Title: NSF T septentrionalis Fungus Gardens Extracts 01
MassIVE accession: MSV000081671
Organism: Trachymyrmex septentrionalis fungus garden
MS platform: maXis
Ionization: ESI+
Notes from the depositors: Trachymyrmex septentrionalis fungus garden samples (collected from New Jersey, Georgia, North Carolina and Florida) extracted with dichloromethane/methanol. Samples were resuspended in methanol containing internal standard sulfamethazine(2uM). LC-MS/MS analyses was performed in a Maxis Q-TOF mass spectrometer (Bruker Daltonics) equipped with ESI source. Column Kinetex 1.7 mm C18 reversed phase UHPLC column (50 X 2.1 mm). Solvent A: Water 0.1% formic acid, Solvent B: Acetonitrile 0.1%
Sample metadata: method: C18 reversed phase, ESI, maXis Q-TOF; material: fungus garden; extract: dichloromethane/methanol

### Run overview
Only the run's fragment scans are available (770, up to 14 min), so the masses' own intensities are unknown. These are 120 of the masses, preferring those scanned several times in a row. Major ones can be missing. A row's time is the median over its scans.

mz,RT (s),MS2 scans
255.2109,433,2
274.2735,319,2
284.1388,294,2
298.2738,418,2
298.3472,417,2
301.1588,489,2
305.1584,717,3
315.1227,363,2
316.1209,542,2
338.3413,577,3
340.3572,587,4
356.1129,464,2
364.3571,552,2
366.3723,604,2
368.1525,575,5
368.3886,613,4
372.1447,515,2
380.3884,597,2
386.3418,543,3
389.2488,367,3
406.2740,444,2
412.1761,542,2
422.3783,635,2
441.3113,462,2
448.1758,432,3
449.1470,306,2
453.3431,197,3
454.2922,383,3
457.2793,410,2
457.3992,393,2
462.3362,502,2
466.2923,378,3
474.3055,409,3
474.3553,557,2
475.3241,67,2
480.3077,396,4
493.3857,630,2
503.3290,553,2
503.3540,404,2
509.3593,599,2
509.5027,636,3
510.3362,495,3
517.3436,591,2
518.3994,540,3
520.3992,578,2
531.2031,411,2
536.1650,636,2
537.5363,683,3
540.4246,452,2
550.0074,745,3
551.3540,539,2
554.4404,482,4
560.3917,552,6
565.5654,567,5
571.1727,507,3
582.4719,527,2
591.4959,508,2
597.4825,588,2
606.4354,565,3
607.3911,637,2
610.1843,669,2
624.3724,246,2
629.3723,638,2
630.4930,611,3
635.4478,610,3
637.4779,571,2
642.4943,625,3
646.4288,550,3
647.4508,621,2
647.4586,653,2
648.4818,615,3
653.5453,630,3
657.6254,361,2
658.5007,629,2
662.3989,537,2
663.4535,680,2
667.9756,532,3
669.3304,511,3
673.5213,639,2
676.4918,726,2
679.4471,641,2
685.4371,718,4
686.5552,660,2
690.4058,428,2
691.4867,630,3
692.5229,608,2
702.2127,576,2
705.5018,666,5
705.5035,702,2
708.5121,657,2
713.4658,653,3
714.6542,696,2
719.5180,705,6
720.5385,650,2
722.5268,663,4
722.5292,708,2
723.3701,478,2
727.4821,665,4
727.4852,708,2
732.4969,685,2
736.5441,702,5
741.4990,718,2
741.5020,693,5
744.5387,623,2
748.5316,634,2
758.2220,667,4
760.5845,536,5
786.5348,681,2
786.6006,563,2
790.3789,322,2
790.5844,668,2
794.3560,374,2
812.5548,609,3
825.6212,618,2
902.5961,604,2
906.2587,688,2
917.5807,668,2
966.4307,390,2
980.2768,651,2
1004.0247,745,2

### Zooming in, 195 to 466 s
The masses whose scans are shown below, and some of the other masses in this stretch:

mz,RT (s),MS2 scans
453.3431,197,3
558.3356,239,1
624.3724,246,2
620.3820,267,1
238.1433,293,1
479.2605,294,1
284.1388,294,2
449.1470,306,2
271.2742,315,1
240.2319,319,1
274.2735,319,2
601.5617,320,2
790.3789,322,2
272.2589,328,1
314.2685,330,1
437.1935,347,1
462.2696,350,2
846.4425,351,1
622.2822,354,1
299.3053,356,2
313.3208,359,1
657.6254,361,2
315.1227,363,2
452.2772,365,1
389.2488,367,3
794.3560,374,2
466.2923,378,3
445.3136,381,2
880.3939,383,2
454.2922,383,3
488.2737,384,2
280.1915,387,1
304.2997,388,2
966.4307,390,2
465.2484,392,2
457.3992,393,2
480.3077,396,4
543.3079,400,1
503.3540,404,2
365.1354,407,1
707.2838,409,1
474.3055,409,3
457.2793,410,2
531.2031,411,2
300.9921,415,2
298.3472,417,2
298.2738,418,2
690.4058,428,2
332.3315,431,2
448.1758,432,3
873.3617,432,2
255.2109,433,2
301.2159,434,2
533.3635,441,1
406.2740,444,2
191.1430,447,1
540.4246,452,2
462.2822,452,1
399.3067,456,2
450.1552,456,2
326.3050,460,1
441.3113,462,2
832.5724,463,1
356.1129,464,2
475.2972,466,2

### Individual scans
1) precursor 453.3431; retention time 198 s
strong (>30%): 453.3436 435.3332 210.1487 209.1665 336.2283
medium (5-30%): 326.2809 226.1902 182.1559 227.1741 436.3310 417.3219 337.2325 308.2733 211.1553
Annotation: The ion is C24H45N4O4+. Class: Lactams.
Assigned peaks: 453.3436: C24H45N4O4+ (precursor) | 435.3332: C24H43N4O3+ (H2O lost) | 417.3219: C24H41N4O2+ (2 H2O lost) | 336.2283: C18H30N3O3+ | 326.2809: C18H36N3O2+ | 227.1741: C12H23N2O2+ | 226.1902: C12H24N3O+ | 211.1553: C10H19N4O+ | 210.1487: C12H20NO2+

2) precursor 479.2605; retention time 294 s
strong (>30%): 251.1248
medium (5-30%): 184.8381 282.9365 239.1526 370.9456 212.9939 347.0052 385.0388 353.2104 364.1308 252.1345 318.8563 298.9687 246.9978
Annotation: Tentative composition C24H40NaO8+.

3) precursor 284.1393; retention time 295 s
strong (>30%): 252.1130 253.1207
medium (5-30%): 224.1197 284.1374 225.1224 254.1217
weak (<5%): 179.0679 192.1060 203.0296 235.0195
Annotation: Mass differences fit CH4O to 252.1130. Tentative formulas, best first: C16H18N3O2+, score 0.47.

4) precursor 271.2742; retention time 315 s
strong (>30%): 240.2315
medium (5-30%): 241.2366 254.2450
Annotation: Tentatively N-[3-(methylamino)propyl]dodecanamide, CCCCCCCCCCCC(=O)NCCCNC or a related isomer (C16H34N2O, [M+H]+). This scan alone may not settle the call.
Assigned peaks: 240.2315: C15H30NO+ (CH5N lost)

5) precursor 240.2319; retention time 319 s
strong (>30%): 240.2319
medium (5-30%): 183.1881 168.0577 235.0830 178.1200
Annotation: Tentative composition C15H30NO+.

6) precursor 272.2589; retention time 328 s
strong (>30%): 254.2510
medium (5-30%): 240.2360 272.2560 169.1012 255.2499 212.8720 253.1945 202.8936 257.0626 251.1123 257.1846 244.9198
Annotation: The ion is C16H34NO2+. This scan alone may not settle the call.

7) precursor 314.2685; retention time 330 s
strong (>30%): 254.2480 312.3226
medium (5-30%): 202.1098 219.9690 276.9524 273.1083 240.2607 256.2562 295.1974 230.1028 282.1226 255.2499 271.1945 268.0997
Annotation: The ion is C18H36NO3+. Much of the strong signal is not assigned to this ion.

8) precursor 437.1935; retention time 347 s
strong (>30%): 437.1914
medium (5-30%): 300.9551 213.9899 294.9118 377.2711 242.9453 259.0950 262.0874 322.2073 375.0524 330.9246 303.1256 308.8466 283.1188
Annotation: Tentative composition C24H30NaO6+. Another ion of the same compound would help confirm this.

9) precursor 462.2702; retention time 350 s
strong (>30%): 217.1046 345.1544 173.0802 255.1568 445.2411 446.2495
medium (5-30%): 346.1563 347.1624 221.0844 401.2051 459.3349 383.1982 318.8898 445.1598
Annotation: The ion is C22H40NO9+. This scan alone may not settle the call.

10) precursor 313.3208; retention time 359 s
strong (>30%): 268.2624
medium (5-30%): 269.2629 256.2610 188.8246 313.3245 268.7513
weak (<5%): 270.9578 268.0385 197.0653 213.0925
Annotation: Tentative composition C19H41N2O+.
Assigned peaks: 313.3245: C19H41N2O+ (precursor) | 268.2624: C17H34NO+ (C2H7N lost)
Possible structures for C19H40N2O [M+H]+ (probability): N-[3-(dimethylamino)propyl]tetradecanamide, CCCCCCCCCCCCCC(=O)NCCCN(C)C, p=39% | something else, p=61%

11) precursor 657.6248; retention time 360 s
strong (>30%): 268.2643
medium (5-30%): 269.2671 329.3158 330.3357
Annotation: The ion is C38H81N4O4+. Another ion of the same compound would help confirm this.
Assigned peaks: 330.3357: C20H44NO2+ | 329.3158: C19H41N2O2+ | 268.2643: C17H34NO+

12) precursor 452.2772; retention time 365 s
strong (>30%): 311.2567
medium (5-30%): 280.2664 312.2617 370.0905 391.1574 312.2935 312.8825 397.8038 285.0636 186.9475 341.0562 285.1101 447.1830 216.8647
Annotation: Lipid: LPE 16:1 (C21H42NO7P, [M+H]+).
Assigned peaks: 311.2567: C19H35O3+ | 285.1101: C10H22O7P+

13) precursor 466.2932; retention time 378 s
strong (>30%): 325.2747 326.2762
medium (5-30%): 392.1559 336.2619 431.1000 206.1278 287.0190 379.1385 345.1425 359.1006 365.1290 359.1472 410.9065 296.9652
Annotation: Fragments are those of a lysophosphatidylethanolamine. Mass fits LPE 17:1, C22H44NO7P, as [M+H]+.
Assigned peaks: 325.2747: C20H37O3+

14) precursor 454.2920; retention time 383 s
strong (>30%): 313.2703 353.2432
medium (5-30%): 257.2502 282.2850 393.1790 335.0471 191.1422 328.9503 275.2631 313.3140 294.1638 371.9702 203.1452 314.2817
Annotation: The ion is C21H45NO7P+.

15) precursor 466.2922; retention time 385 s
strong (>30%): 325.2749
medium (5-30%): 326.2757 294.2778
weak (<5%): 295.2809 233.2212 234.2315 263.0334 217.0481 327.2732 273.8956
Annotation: [M+H]+ of LPE 17:1, C22H44NO7P (rule-based lipid annotation).
Assigned peaks: 325.2749: C20H37O3+ | 294.2778: C19H36NO+

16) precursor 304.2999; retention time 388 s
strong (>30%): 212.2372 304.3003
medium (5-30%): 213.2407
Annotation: The ion is C21H38N+.
Assigned peaks: 304.3003: C21H38N+ (precursor) | 212.2372: C14H30N+ (C7H8 lost)

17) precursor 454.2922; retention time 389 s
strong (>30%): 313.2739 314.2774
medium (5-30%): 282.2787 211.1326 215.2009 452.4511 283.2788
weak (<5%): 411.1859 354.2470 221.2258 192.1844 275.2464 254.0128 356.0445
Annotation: LPE 16:0, C21H44NO7P, [M+H]+; lysophosphatidylethanolamine by its class-specific fragments.
Assigned peaks: 313.2739: C19H37O3+ | 282.2787: C18H36NO+ | 221.2258: C16H29+ | 215.2009: C13H27O2+ | 211.1326: C12H19O3+

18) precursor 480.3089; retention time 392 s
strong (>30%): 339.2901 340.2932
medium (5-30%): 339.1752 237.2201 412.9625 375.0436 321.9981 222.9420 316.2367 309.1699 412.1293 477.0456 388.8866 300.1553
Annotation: Level 3: LPE 18:1 | C23H46NO7P | [M+H]+.
Assigned peaks: 339.2901: C21H39O3+ | 300.1553: C11H27NO6P+ | 237.2201: C16H29O+

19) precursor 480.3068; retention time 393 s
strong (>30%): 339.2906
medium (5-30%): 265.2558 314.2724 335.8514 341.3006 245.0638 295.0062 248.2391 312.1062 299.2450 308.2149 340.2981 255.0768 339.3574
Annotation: Fragments are those of a lysophosphatidylethanolamine. Mass fits LPE 18:1, C23H46NO7P, as [M+H]+.
Assigned peaks: 339.2906: C21H39O3+ | 255.0768: C12H16O4P+

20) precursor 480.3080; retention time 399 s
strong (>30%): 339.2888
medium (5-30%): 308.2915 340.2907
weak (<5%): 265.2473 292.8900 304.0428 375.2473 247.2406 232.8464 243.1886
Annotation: Level 3: LPE 18:1 | C23H46NO7P | [M+H]+.
Assigned peaks: 339.2888: C21H39O3+

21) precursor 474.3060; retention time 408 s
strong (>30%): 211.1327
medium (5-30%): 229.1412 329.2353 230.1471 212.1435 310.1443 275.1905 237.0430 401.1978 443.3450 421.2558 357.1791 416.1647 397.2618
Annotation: The ion is C24H44NO8+.
Assigned peaks: 329.2353: C21H31NO2+• | 212.1435: C15H18N+ | 211.1327: C12H19O3+

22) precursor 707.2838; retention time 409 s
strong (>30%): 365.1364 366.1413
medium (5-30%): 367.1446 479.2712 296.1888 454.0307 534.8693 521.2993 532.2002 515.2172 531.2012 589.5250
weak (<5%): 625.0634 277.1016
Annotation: Tentative formulas, best first: C34H47N2O12S+, score 0.15.

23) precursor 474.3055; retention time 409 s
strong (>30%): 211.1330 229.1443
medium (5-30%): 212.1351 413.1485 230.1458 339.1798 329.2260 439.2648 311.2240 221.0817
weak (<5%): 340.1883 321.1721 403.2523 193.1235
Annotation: The ion is C24H44NO8+.
Assigned peaks: 229.1443: C12H21O4+ | 211.1330: C12H19O3+

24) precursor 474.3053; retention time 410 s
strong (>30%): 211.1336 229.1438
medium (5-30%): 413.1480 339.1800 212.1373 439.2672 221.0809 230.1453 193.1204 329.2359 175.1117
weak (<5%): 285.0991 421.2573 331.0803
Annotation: C24H44NO8+; most likely C24H40O8 as [M+NH4]+. No structure assigned.
Assigned peaks: 439.2672: C24H39O7+ (H2O + NH3 lost) | 229.1438: C12H21O4+ | 221.0809: C12H13O4+ | 211.1336: C12H19O3+ | 175.1117: C12H15O+

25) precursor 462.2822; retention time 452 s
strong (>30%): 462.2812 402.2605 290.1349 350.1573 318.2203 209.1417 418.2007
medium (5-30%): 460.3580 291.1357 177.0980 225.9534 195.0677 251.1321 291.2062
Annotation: Tentative composition C24H41NNaO6+.

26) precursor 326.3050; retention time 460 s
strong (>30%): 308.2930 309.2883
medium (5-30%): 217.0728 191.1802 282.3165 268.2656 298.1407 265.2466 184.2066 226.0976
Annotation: The ion is C20H40NO2+.
Assigned peaks: 308.2930: C20H38NO+ (H2O lost) | 282.3165: C19H40N+ (CO2 lost) | 184.2066: C12H26N+

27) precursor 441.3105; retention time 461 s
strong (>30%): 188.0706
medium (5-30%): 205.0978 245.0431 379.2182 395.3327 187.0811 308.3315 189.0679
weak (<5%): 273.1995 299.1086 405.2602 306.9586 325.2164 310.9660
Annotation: C27H41N2O3+; most likely C27H40N2O3 as [M+H]+. No structure assigned. Class: Carboxylic acids and derivatives.
Assigned peaks: 205.0978: C11H13N2O2+ | 188.0706: C11H10NO2+

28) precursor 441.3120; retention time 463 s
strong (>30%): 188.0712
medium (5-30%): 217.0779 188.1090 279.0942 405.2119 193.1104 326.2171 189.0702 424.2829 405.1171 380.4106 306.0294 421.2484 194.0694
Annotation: C27H41N2O3+; most likely C27H40N2O3 as [M+H]+. No structure assigned. Class: Carboxylic acids and derivatives. This scan alone may not settle the call.
Assigned peaks: 424.2829: C27H38NO3+ (NH3 lost) | 193.1104: C11H15NO2+• | 189.0702: C15H9+ | 188.0712: C11H10NO2+

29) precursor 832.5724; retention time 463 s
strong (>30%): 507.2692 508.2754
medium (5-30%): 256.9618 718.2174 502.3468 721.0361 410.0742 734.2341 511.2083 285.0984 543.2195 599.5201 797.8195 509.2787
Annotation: Tentative composition C44H83NO11P+. This scan alone may not settle the call.

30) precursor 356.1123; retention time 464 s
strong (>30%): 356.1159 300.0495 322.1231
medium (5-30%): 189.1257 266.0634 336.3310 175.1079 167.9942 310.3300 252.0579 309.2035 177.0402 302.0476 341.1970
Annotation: Mass differences fit C4H8 to 300.0495.

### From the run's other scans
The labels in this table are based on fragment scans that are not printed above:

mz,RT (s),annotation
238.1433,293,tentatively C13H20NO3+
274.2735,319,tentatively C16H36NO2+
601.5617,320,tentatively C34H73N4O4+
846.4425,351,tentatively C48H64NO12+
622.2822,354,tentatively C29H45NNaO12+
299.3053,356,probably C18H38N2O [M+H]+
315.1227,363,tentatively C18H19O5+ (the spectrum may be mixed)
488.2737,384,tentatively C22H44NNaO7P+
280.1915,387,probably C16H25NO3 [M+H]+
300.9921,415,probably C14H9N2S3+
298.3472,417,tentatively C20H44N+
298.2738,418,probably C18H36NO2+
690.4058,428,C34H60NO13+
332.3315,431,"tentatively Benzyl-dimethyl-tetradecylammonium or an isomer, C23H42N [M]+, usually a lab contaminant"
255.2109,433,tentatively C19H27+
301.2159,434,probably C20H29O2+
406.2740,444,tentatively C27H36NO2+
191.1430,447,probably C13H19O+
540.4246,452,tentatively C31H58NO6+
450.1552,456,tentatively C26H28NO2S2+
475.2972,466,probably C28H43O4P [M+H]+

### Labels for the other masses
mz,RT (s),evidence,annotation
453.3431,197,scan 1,C24H45N4O4+
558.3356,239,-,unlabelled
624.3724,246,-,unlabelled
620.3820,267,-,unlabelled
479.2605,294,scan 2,tentatively C24H40NaO8+
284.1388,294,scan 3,unlabelled
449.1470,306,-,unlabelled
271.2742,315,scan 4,"tentatively N-[3-(methylamino)propyl]dodecanamide or an isomer, C16H34N2O [M+H]+, usually a lab contaminant"
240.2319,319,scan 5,tentatively C15H30NO+
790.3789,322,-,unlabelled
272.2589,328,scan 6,probably C16H34NO2+
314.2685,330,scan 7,probably C18H36NO3+ (the spectrum may be mixed)
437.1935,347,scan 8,tentatively C24H30NaO6+
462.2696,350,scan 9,probably C22H40NO9+
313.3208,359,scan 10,tentatively C19H41N2O+
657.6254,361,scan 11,probably C38H81N4O4+
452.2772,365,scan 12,"LPE 16:1, C21H42NO7P [M+H]+"
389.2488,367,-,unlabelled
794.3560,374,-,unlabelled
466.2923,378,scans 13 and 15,"LPE 17:1, C22H44NO7P [M+H]+"
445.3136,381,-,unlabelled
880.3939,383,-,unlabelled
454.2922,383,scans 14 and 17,"LPE 16:0, C21H44NO7P [M+H]+"
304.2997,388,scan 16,C21H38N+
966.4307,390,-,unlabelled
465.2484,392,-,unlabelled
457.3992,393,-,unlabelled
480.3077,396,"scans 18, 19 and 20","LPE 18:1, C23H46NO7P [M+H]+"
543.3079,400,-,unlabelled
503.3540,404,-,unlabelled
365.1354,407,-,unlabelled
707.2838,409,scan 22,unlabelled
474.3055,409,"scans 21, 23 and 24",probably C24H40O8 [M+NH4]+
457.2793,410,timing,probably [M+H]+ of the molecule that gives 474.3055 (C24H40O8)
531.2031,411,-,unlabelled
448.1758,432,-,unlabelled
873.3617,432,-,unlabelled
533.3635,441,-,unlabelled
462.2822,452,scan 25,tentatively C24H41NNaO6+
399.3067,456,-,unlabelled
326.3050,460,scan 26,C20H40NO2+
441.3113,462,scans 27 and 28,probably C27H40N2O3 [M+H]+
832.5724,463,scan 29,tentatively C44H83NO11P+
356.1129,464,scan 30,unlabelled

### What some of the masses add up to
- At 409 s, 2 masses probably come from one molecule, C24H40O8: 474.3055 [M+NH4]+ and 457.2793 [M+H]+.